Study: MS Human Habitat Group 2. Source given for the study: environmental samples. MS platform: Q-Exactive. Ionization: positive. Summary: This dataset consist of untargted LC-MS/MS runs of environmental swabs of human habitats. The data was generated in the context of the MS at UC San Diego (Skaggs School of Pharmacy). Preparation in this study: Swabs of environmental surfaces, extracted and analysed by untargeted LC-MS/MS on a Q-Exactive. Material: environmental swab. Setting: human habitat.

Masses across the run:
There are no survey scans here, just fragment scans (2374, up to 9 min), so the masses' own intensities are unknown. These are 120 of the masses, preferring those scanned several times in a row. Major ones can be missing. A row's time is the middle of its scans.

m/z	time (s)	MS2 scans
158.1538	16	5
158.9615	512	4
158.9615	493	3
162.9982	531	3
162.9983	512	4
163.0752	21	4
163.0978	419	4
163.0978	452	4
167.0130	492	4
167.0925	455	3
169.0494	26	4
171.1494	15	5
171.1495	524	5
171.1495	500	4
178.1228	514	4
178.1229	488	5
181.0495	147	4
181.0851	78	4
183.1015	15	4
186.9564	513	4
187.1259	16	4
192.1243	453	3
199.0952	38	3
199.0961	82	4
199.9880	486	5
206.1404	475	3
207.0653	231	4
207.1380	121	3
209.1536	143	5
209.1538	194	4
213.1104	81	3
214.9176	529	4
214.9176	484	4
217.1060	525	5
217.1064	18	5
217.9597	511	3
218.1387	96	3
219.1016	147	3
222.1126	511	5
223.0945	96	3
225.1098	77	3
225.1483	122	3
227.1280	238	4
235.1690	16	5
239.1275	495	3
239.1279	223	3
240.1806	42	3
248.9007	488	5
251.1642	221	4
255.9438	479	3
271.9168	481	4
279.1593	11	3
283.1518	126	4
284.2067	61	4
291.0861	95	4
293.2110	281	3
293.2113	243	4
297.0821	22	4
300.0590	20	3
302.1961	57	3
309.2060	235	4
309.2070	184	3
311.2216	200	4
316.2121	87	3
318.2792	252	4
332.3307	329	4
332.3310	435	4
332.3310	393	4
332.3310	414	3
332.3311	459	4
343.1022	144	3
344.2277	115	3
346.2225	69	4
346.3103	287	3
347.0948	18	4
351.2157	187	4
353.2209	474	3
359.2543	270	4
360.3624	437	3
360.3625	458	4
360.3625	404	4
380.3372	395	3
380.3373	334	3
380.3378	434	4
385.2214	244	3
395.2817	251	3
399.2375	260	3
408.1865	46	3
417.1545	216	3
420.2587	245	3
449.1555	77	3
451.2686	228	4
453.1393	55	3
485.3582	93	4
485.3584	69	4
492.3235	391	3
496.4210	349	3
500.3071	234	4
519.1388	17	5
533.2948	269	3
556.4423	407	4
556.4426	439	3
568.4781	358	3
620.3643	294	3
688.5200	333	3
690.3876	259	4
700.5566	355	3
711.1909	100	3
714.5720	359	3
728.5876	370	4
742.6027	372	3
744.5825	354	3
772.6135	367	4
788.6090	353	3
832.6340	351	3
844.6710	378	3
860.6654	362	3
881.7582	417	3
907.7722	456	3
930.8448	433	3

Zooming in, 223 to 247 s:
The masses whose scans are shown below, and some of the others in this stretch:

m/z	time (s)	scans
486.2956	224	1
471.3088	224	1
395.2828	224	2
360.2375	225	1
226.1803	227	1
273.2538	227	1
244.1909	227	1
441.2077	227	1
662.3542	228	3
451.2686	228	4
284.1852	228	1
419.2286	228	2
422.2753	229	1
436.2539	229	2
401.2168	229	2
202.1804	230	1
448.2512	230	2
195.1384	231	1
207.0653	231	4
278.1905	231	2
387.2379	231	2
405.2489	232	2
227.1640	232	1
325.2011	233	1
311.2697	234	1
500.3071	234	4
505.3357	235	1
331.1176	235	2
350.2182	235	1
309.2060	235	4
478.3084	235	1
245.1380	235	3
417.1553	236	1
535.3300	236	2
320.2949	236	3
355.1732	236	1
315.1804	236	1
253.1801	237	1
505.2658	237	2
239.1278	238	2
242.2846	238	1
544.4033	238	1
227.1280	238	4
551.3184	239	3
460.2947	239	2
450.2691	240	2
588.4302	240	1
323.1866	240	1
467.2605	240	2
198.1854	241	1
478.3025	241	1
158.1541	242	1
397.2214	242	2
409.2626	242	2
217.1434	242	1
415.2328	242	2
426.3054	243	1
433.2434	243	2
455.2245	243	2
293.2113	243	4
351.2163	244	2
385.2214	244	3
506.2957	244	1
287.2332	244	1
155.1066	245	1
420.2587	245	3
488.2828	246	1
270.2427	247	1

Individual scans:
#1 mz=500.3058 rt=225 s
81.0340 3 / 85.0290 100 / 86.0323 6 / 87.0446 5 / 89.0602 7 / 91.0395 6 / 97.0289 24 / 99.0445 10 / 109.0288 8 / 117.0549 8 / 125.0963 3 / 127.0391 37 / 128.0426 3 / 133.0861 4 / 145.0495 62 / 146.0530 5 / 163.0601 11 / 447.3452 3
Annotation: C22H46NO11+; most likely C22H42O11 as [M+NH4]+. No structure assigned.
Assigned peaks:
  85.0290 C4H5O2+
  87.0446 C4H7O2+
  89.0602 C4H9O2+
  91.0395 C3H7O3+
  97.0289 C5H5O2+
  99.0445 C5H7O2+
  109.0288 C6H5O2+
  117.0549 C5H9O3+
  127.0391 C6H7O3+
  145.0495 C6H9O4+
  163.0601 C6H11O5+

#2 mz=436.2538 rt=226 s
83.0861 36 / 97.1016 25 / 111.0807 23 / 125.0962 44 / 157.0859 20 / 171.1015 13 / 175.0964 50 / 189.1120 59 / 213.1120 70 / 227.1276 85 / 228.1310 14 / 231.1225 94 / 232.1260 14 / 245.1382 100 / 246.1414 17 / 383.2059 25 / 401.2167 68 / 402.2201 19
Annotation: Best ion formula, uncertain: C20H38NO9+.
Assigned peaks:
  83.0861 C6H11+
  97.1016 C7H13+
  111.0807 C7H11O+
  125.0962 C8H13O+
  157.0859 C8H13O3+
  171.1015 C9H15O3+
  175.0964 C8H15O4+
  189.1120 C9H17O4+
  213.1120 C11H17O4+
  227.1276 C12H19O4+
  231.1225 C11H19O5+
  245.1382 C12H21O5+ (loss of C8H17NO4)
  383.2059 C20H31O7+ (loss of 2 H2O + NH3)
  401.2167 C20H33O8+ (loss of H2O + NH3)

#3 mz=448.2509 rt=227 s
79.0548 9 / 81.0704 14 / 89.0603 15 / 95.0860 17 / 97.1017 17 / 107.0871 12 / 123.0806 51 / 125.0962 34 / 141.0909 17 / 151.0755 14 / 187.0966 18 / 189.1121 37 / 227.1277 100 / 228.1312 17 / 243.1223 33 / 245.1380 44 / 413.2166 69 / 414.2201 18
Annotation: Best ion formula, uncertain: C21H38NO9+.
Assigned peaks:
  79.0548 C6H7+
  81.0704 C6H9+
  89.0603 C4H9O2+
  95.0860 C7H11+
  97.1017 C7H13+
  123.0806 C8H11O+
  125.0962 C8H13O+
  141.0909 C8H13O2+
  151.0755 C9H11O2+
  187.0966 C9H15O4+
  189.1121 C9H17O4+
  227.1277 C12H19O4+
  243.1223 C12H19O5+
  245.1380 C12H21O5+
  413.2166 C21H33O8+ (loss of H2O + NH3)

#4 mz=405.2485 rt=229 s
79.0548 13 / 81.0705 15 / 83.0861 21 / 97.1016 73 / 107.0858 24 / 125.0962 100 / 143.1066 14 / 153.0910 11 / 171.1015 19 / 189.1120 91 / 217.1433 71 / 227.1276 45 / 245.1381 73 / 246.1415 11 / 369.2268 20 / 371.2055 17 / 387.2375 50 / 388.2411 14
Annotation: Best ion formula, uncertain: C20H37O8+.
Assigned peaks:
  79.0548 C6H7+
  81.0705 C6H9+
  83.0861 C6H11+
  97.1016 C7H13+
  107.0858 C8H11+
  125.0962 C8H13O+
  143.1066 C8H15O2+
  153.0910 C9H13O2+
  171.1015 C9H15O3+
  189.1120 C9H17O4+
  217.1433 C11H21O4+ (loss of C9H16O4)
  227.1276 C12H19O4+ (loss of C8H18O4)
  245.1381 C12H21O5+ (loss of C8H16O3)
  369.2268 C20H33O6+ (loss of 2 H2O)
  371.2055 C19H31O7+
  387.2375 C20H35O7+ (loss of H2O)

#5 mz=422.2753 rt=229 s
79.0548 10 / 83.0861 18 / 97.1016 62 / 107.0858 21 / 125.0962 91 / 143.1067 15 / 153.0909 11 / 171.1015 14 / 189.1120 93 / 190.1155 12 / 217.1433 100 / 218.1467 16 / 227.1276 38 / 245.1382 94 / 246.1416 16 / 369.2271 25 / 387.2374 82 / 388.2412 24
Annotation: Best ion formula, uncertain: C20H40NO8+.
Assigned peaks:
  79.0548 C6H7+
  83.0861 C6H11+
  97.1016 C7H13+
  107.0858 C8H11+
  125.0962 C8H13O+
  143.1067 C8H15O2+
  153.0909 C9H13O2+
  171.1015 C9H15O3+
  189.1120 C9H17O4+
  217.1433 C11H21O4+
  227.1276 C12H19O4+
  245.1382 C12H21O5+ (loss of C8H19NO3)
  369.2271 C20H33O6+ (loss of 2 H2O + NH3)
  387.2374 C20H35O7+ (loss of H2O + NH3)

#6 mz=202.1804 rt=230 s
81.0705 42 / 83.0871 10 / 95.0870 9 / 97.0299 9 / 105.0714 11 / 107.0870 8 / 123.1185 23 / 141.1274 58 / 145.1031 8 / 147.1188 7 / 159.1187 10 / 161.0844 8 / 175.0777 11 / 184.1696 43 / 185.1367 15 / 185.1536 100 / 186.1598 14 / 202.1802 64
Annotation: [M+H]+ of C11H23NO2; a weak lead is N-(2-hydroxyethyl)nonanamide, CCCCCCCCC(=O)NCCO or something close to it.
Chance of each structure for C11H23NO2 [M+H]+:
  41% N-(2-hydroxyethyl)nonanamide, CCCCCCCCC(=O)NCCO
  5% 2-aminoethyl nonanoate, CCCCCCCCC(=O)OCCN
  54% something else
Assigned peaks:
  81.0705 C6H9+
  141.1274 C9H17O+ (loss of C2H7NO)
  184.1696 C11H22NO+ (loss of H2O)
  185.1536 C11H21O2+ (loss of NH3)
  202.1802 C11H24NO2+ (precursor)

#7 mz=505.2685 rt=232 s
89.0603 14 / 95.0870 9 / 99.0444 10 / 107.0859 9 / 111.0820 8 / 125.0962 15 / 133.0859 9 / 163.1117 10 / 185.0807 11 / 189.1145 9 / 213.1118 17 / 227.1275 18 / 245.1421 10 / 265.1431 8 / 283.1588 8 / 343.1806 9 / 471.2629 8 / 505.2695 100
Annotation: By mass alone: 125.0962 C8H13O+, 107.0859 C8H11+, 99.0444 C5H7O2+, 89.0603 C4H9O2+. Formula: undetermined. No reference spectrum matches.

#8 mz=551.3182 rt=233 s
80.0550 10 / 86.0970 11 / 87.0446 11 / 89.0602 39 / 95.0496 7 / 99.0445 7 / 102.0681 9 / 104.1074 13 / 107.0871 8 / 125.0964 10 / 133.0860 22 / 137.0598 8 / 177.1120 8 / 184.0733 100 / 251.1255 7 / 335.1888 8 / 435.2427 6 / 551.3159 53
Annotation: By mass alone: 125.0964 C8H13O+, 104.1074 C5H14NO+, 99.0445 C5H7O2+, 95.0496 C6H7O+, 89.0602 C4H9O2+, 87.0446 C4H7O2+, 86.0970 C5H12N+. Formula: undetermined. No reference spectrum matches.

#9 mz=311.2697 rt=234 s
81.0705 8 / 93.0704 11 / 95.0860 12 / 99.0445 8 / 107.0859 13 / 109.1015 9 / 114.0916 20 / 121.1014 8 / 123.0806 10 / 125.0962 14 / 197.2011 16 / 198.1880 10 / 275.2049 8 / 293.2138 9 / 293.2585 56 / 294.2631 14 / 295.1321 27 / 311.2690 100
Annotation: Best ion formula, uncertain: C18H35N2O2+. A better scan would help confirm this.
Chance of each structure for C18H34N2O2 [M+H]+:
  20% 1,8-diazacycloicosane-2,9-dione, O=C1CCCCCCCCCCCNC(=O)CCCCCN1
  80% something else
Assigned peaks:
  81.0705 C6H9+
  93.0704 C7H9+
  95.0860 C7H11+
  99.0445 C5H7O2+
  107.0859 C8H11+
  109.1015 C8H13+
  114.0916 C6H12NO+ (loss of C12H23NO)
  121.1014 C9H13+ (loss of C9H22N2O2)
  123.0806 C8H11O+ (loss of C10H24N2O)
  125.0962 C8H13O+ (loss of C10H22N2O)
  197.2011 C12H25N2+ (loss of C6H10O2)
  293.2585 C18H33N2O+ (loss of H2O)
  311.2690 C18H35N2O2+ (precursor)

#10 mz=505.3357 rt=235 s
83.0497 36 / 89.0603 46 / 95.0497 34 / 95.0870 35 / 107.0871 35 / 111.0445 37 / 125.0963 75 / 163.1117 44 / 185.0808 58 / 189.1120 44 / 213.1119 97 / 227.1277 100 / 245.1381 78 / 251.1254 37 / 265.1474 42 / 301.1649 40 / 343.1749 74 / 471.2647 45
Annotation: By mass alone: 125.0963 C8H13O+, 111.0445 C6H7O2+, 95.0497 C6H7O+, 89.0603 C4H9O2+, 83.0497 C5H7O+. Formula: undetermined. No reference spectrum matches.

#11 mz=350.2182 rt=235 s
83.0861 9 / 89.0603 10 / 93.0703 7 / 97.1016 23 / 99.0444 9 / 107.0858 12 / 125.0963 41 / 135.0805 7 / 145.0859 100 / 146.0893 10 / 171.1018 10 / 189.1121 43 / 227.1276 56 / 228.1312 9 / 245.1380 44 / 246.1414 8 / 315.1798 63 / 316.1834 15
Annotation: Best ion formula, uncertain: C16H32NO7+.
Assigned peaks:
  83.0861 C6H11+
  89.0603 C4H9O2+
  93.0703 C7H9+
  97.1016 C7H13+
  99.0444 C5H7O2+
  107.0858 C8H11+
  125.0963 C8H13O+
  135.0805 C9H11O+
  145.0859 C7H13O3+
  171.1018 C9H15O3+ (loss of C7H17NO4)
  189.1121 C9H17O4+ (loss of C7H15NO3)
  245.1380 C12H21O5+ (loss of C4H11NO2)
  315.1798 C16H27O6+ (loss of H2O + NH3)

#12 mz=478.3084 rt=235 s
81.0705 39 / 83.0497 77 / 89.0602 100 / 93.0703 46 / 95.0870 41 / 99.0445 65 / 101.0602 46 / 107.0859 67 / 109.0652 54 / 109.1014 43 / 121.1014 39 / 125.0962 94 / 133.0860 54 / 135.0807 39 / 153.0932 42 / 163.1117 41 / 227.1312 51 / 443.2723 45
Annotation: Losses from the precursor: H2O + NH3 to 443.2723. By mass alone: 135.0807 C9H11O+, 125.0962 C8H13O+, 121.1014 C9H13+, 109.1014 C8H13+, 109.0652 C7H9O+, 107.0859 C8H11+, 101.0602 C5H9O2+, 99.0445 C5H7O2+, 93.0703 C7H9+, 89.0602 C4H9O2+, 83.0497 C5H7O+, 81.0705 C6H9+. Formula: undetermined. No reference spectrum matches.

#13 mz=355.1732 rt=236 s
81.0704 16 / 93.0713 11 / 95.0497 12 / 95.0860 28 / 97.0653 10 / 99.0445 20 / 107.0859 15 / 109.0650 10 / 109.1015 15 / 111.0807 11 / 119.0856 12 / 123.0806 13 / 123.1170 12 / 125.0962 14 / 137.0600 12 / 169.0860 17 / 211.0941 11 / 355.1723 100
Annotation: Best ion formula, uncertain: C16H28NaO7+.
Assigned peaks:
  81.0704 C6H9+
  95.0497 C6H7O+
  95.0860 C7H11+
  97.0653 C6H9O+
  99.0445 C5H7O2+
  107.0859 C8H11+
  109.0650 C7H9O+
  109.1015 C8H13+
  111.0807 C7H11O+
  119.0856 C9H11+
  123.0806 C8H11O+
  123.1170 C9H15+
  125.0962 C8H13O+
  137.0600 C8H9O2+
  169.0860 C9H13O3+ (loss of C7H15NaO4)
  211.0941 C9H16NaO4+ (loss of C7H12O3)
  355.1723 C16H28NaO7+ (precursor)

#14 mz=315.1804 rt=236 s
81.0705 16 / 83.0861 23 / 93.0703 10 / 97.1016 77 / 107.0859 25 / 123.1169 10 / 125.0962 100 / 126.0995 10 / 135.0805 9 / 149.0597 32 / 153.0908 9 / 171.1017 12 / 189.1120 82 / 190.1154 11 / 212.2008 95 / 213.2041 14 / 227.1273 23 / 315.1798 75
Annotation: By mass alone: 135.0805 C9H11O+, 125.0962 C8H13O+, 123.1169 C9H15+, 107.0859 C8H11+, 97.1016 C7H13+, 93.0703 C7H9+, 83.0861 C6H11+, 81.0705 C6H9+. Formula: undetermined. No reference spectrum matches.

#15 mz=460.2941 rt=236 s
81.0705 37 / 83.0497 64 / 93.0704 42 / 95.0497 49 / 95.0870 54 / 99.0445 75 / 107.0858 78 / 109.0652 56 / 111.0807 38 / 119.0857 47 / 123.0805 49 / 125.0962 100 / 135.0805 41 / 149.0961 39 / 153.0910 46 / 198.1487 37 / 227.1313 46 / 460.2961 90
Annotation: By mass alone: 149.0961 C10H13O+, 135.0805 C9H11O+, 125.0962 C8H13O+, 123.0805 C8H11O+, 119.0857 C9H11+, 111.0807 C7H11O+, 109.0652 C7H9O+, 107.0858 C8H11+, 99.0445 C5H7O2+, 95.0497 C6H7O+, 93.0704 C7H9+, 83.0497 C5H7O+, 81.0705 C6H9+. Formula: undetermined. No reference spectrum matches.

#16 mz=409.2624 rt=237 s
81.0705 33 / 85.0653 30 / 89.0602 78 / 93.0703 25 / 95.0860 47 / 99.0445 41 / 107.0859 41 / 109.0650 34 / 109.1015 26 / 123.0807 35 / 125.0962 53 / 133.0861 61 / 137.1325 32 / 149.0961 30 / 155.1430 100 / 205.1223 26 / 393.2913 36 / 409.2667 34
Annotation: By mass alone: 137.1325 C10H17+, 125.0962 C8H13O+, 123.0807 C8H11O+, 109.1015 C8H13+, 109.0650 C7H9O+, 107.0859 C8H11+, 99.0445 C5H7O2+, 95.0860 C7H11+, 93.0703 C7H9+, 89.0602 C4H9O2+, 85.0653 C5H9O+, 81.0705 C6H9+. Tentative formulas, best first: C20H41O6S+ 0.33. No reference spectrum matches.

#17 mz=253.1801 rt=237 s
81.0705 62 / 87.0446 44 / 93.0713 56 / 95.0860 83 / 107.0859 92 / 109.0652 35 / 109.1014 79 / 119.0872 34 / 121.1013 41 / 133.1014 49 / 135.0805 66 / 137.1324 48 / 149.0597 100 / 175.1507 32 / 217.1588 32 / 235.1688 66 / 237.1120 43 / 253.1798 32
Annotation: C15H25O3+; most likely C15H24O3 as [M+H]+. No structure assigned.
Assigned peaks:
  81.0705 C6H9+ (loss of C9H16O3)
  87.0446 C4H7O2+ (loss of C11H18O)
  95.0860 C7H11+ (loss of C8H14O3)
  107.0859 C8H11+ (loss of C7H14O3)
  109.0652 C7H9O+ (loss of C8H16O2)
  109.1014 C8H13+ (loss of C7H12O3)
  121.1013 C9H13+ (loss of C6H12O3)
  135.0805 C9H11O+ (loss of C6H14O2)
  137.1324 C10H17+ (loss of C5H8O3)
  217.1588 C15H21O+ (loss of 2 H2O)
  235.1688 C15H23O2+ (loss of H2O)
  253.1798 C15H25O3+ (precursor)

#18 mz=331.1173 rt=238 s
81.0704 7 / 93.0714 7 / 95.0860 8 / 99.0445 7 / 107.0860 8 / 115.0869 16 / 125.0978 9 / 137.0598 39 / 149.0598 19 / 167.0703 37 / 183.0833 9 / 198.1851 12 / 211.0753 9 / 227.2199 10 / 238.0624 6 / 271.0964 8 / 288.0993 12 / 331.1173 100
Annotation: C18H19O6+; most likely C18H18O6 as [M+H]+. No structure assigned.
Assigned peaks:
  81.0704 C6H9+
  95.0860 C7H11+
  99.0445 C5H7O2+
  107.0860 C8H11+
  137.0598 C8H9O2+ (loss of C10H10O4)
  149.0598 C9H9O2+ (loss of C9H10O4)
  167.0703 C9H11O3+ (loss of C9H8O3)
  211.0753 C14H11O2+ (loss of C4H8O4)
  238.0624 C15H10O3+•
  271.0964 C16H15O4+ (loss of C2H4O2)
  288.0993 C16H16O5+•
  331.1173 C18H19O6+ (precursor)

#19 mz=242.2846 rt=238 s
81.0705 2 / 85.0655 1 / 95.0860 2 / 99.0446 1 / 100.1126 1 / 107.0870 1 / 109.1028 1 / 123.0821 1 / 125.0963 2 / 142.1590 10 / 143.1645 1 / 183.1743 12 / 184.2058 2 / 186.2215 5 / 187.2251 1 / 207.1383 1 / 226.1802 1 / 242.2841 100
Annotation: The ion is C16H36N+.

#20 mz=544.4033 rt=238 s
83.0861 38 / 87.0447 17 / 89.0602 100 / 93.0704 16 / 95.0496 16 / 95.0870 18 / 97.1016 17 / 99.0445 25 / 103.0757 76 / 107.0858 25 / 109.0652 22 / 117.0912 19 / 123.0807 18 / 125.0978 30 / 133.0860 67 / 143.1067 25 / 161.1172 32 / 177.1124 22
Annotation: Best ion formula, uncertain: C26H58NO10+. The call may need more than this one scan.
Assigned peaks:
  83.0861 C6H11+
  87.0447 C4H7O2+
  89.0602 C4H9O2+
  93.0704 C7H9+
  95.0496 C6H7O+
  97.1016 C7H13+
  99.0445 C5H7O2+
  103.0757 C5H11O2+
  107.0858 C8H11+
  109.0652 C7H9O+
  117.0912 C6H13O2+
  123.0807 C8H11O+
  143.1067 C8H15O2+
  161.1172 C8H17O3+
  177.1124 C8H17O4+

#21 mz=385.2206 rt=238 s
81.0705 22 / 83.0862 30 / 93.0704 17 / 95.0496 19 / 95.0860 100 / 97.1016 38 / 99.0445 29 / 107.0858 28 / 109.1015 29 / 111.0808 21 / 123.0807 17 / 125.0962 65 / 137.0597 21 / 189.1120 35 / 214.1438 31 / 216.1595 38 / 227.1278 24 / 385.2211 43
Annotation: Best ion formula, uncertain: C20H33O7+. This ion alone may not settle the call.
Assigned peaks:
  81.0705 C6H9+
  83.0862 C6H11+
  93.0704 C7H9+
  95.0496 C6H7O+
  95.0860 C7H11+
  97.1016 C7H13+
  99.0445 C5H7O2+
  107.0858 C8H11+
  109.1015 C8H13+
  111.0808 C7H11O+
  123.0807 C8H11O+
  125.0962 C8H13O+
  137.0597 C8H9O2+
  189.1120 C9H17O4+ (loss of C11H16O3)
  227.1278 C12H19O4+ (loss of C8H14O3)
  385.2211 C20H33O7+ (precursor)

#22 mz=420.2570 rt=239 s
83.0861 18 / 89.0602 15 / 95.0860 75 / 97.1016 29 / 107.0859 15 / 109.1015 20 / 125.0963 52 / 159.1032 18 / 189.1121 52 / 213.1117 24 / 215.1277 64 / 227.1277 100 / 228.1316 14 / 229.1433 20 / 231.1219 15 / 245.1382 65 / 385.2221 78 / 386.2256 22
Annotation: Best ion formula, uncertain: C20H38NO8+.
Assigned peaks:
  83.0861 C6H11+
  89.0602 C4H9O2+
  95.0860 C7H11+
  97.1016 C7H13+
  107.0859 C8H11+
  109.1015 C8H13+
  125.0963 C8H13O+
  189.1121 C9H17O4+
  213.1117 C11H17O4+
  215.1277 C11H19O4+
  227.1277 C12H19O4+ (loss of C8H19NO4)
  229.1433 C12H21O4+ (loss of C8H17NO4)
  245.1382 C12H21O5+ (loss of C8H17NO3)
  385.2221 C20H33O7+ (loss of H2O + NH3)

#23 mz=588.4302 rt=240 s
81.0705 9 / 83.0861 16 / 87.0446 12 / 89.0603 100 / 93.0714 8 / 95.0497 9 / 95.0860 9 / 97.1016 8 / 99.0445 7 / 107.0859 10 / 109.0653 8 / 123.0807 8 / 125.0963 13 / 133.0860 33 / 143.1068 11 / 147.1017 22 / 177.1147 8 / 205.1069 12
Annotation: By mass alone: 147.1017 C7H15O3+, 143.1068 C8H15O2+, 125.0963 C8H13O+, 123.0807 C8H11O+, 109.0653 C7H9O+, 107.0859 C8H11+, 99.0445 C5H7O2+, 97.1016 C7H13+, 95.0860 C7H11+, 95.0497 C6H7O+, 89.0603 C4H9O2+, 87.0446 C4H7O2+, 83.0861 C6H11+, 81.0705 C6H9+. Formula: undetermined. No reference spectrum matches.

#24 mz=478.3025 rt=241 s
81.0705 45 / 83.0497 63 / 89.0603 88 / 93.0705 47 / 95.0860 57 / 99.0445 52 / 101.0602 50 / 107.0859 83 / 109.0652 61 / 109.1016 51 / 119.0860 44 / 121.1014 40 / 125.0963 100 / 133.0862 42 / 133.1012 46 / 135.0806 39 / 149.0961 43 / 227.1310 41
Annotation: Best ion formula, uncertain: C23H44NO9+. A better scan would help confirm this.
Assigned peaks:
  81.0705 C6H9+
  83.0497 C5H7O+
  89.0603 C4H9O2+
  93.0705 C7H9+
  95.0860 C7H11+
  99.0445 C5H7O2+
  101.0602 C5H9O2+
  107.0859 C8H11+
  109.0652 C7H9O+
  109.1016 C8H13+
  119.0860 C9H11+
  121.1014 C9H13+
  125.0963 C8H13O+
  135.0806 C9H11O+
  149.0961 C10H13O+
  227.1310 C15H17NO+•

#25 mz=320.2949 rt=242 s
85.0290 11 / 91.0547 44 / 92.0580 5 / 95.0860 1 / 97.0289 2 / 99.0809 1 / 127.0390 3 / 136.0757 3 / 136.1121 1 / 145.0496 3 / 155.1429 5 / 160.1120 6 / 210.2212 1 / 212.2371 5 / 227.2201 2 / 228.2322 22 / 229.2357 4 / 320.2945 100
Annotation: C21H38NO+; most likely C21H38NO as [M]+. No structure assigned. Class: Benzene and substituted derivatives.
Chance of each structure for C21H38NO [M]+:
  9% benzyl-(2-hydroxydodecyl)-dimethylazanium, CCCCCCCCCCC(O)C[N+](C)(C)Cc1ccccc1
  5% benzyl-(12-hydroxydodecyl)-dimethylazanium, C[N+](C)(CCCCCCCCCCCCO)Cc1ccccc1
  86% something else
Assigned peaks:
  91.0547 C7H7+
  136.0757 C8H10NO+ (loss of C13H28)
  155.1429 C10H19O+ (loss of C11H19N)
  160.1120 C11H14N+
  212.2371 C14H30N+ (loss of C7H8O)
  228.2322 C14H30NO+ (loss of C7H8)
  320.2945 C21H38NO+ (precursor)

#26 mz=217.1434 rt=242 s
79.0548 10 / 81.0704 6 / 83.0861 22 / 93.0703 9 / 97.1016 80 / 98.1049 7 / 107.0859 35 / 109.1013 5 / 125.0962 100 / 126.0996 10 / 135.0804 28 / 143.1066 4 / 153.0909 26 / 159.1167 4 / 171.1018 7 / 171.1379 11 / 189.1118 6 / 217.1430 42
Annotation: Tentatively azelaic acid monoethyl ester, CCOC(=O)CCCCCCCC(=O)O (C11H20O4, [M+H]+).
Chance of each structure for C11H20O4 [M+H]+:
  55% azelaic acid monoethyl ester, CCOC(=O)CCCCCCCC(=O)O
  3% Undecanedioic acid, O=C(O)CCCCCCCCCC(=O)O
  42% something else
Assigned peaks:
  79.0548 C6H7+
  81.0704 C6H9+ (loss of C5H12O4)
  83.0861 C6H11+ (loss of C5H10O4)
  93.0703 C7H9+
  97.1016 C7H13+ (loss of C4H8O4)
  107.0859 C8H11+
  109.1013 C8H13+ (loss of C3H8O4)
  125.0962 C8H13O+ (loss of C3H8O3)
  135.0804 C9H11O+
  143.1066 C8H15O2+ (loss of C3H6O2)
  153.0909 C9H13O2+
  171.1018 C9H15O3+ (loss of C2H6O)
  171.1379 C10H19O2+ (loss of CH2O2)
  189.1118 C9H17O4+ (loss of C2H4)
  217.1430 C11H21O4+ (precursor)

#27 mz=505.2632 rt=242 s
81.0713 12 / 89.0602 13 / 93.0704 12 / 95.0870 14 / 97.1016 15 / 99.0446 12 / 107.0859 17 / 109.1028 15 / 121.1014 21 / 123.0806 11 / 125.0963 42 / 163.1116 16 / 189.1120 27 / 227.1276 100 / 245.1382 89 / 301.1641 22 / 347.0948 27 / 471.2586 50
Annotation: Tentative formulas, best first: C24H41O11+ 0.72. If right, neutral C24H40O11, [M+H]+. Assuming C24H41O11+: fragment formulas: 301.1641 C15H25O6+, 245.1382 C12H21O5+, 227.1276 C12H19O4+, 189.1120 C9H17O4+, 163.1116 C11H15O+, 125.0963 C8H13O+, 123.0806 C8H11O+, 121.1014 C9H13+, 107.0859 C8H11+, 99.0446 C5H7O2+, 97.1016 C7H13+, 93.0704 C7H9+, 89.0602 C4H9O2+. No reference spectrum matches.

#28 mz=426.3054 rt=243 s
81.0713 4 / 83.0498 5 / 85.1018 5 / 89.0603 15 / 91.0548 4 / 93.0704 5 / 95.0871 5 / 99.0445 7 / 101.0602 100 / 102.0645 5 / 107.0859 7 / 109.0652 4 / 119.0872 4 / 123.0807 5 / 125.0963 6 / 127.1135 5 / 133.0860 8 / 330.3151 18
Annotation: By mass alone: 125.0963 C8H13O+, 123.0807 C8H11O+, 107.0859 C8H11+, 101.0602 C5H9O2+, 99.0445 C5H7O2+, 89.0603 C4H9O2+, 83.0498 C5H7O+. Tentative formulas, best first: C20H44NO8+ 0.31. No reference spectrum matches.

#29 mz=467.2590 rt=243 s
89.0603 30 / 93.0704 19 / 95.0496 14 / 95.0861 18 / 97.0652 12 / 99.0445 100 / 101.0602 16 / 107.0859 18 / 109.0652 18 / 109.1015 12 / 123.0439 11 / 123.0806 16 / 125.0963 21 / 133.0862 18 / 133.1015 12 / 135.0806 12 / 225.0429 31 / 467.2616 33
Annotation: By mass alone: 135.0806 C9H11O+, 125.0963 C8H13O+, 123.0806 C8H11O+, 109.1015 C8H13+, 109.0652 C7H9O+, 107.0859 C8H11+, 101.0602 C5H9O2+, 99.0445 C5H7O2+, 97.0652 C6H9O+, 95.0861 C7H11+, 95.0496 C6H7O+, 93.0704 C7H9+, 89.0603 C4H9O2+. Formula: undetermined. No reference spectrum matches.

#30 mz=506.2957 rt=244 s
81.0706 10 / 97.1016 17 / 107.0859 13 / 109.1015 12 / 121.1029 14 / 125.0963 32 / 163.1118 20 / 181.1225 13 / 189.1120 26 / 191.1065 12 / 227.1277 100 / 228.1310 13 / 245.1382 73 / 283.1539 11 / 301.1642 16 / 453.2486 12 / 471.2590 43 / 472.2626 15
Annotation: Best ion formula, uncertain: C24H44NO10+.
Assigned peaks:
  81.0706 C6H9+
  97.1016 C7H13+
  107.0859 C8H11+
  109.1015 C8H13+
  125.0963 C8H13O+
  163.1118 C11H15O+
  181.1225 C11H17O2+
  189.1120 C9H17O4+
  191.1065 C12H15O2+
  227.1277 C12H19O4+
  245.1382 C12H21O5+
  283.1539 C15H23O5+
  301.1642 C15H25O6+
  453.2486 C24H37O8+ (loss of 2 H2O + NH3)
  471.2590 C24H39O9+ (loss of H2O + NH3)

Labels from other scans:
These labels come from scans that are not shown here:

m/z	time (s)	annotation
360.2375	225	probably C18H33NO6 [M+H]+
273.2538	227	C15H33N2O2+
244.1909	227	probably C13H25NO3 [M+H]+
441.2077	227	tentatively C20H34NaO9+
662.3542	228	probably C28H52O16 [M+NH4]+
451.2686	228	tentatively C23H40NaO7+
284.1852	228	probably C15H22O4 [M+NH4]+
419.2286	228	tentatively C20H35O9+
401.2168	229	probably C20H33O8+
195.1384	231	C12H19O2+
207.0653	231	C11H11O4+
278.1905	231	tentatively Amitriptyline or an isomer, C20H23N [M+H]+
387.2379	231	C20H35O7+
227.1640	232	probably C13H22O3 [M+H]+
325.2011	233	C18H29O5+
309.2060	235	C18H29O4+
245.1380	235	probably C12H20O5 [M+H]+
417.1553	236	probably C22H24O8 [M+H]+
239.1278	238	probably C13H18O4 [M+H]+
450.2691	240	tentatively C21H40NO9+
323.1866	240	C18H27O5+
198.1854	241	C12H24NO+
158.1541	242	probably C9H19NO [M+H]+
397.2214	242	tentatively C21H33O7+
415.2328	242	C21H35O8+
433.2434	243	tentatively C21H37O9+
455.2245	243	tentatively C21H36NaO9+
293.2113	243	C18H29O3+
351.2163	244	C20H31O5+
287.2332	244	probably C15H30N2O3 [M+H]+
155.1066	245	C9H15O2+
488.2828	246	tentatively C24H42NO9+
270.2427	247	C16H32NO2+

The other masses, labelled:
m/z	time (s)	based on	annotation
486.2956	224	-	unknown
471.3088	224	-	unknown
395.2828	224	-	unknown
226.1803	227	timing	probably [M+H-H2O]+ of the molecule that gives 244.1909 (C13H25NO3)
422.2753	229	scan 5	tentatively C20H40NO8+
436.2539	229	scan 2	tentatively C20H38NO9+
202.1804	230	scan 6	tentatively N-(2-hydroxyethyl)nonanamide or an isomer, C11H23NO2 [M+H]+
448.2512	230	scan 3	tentatively C21H38NO9+
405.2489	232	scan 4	tentatively C20H37O8+
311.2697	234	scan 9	tentatively C18H35N2O2+
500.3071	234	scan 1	probably C22H42O11 [M+NH4]+
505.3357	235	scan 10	unknown
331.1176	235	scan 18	probably C18H18O6 [M+H]+
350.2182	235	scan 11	tentatively C16H32NO7+
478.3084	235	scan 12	unknown
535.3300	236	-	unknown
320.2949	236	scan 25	probably C21H38NO [M]+
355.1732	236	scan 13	tentatively C16H28NaO7+
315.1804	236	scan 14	unknown
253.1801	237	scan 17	probably C15H24O3 [M+H]+
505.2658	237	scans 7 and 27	unknown
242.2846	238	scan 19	probably C16H36N+
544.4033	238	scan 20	tentatively C26H58NO10+
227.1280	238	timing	probably [M+H-H2O]+ of the molecule that gives 245.1380 (C12H20O5)
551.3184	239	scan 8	unknown
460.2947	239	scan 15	unknown
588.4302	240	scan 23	unknown
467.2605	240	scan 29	unknown
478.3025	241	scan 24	tentatively C23H44NO9+
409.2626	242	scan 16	unknown
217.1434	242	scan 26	tentatively azelaic acid monoethyl ester, C11H20O4 [M+H]+
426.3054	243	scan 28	unknown
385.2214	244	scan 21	tentatively C20H33O7+
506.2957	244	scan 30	tentatively C24H44NO10+
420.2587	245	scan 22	tentatively C20H38NO8+

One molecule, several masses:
- At 227 s, 2 masses probably come from one molecule, C13H25NO3: 244.1909 [M+H]+ and 226.1803 [M+H-H2O]+.
- At 235 s, 2 masses probably come from one molecule, C12H20O5: 245.1380 [M+H]+ and 227.1280 [M+H-H2O]+.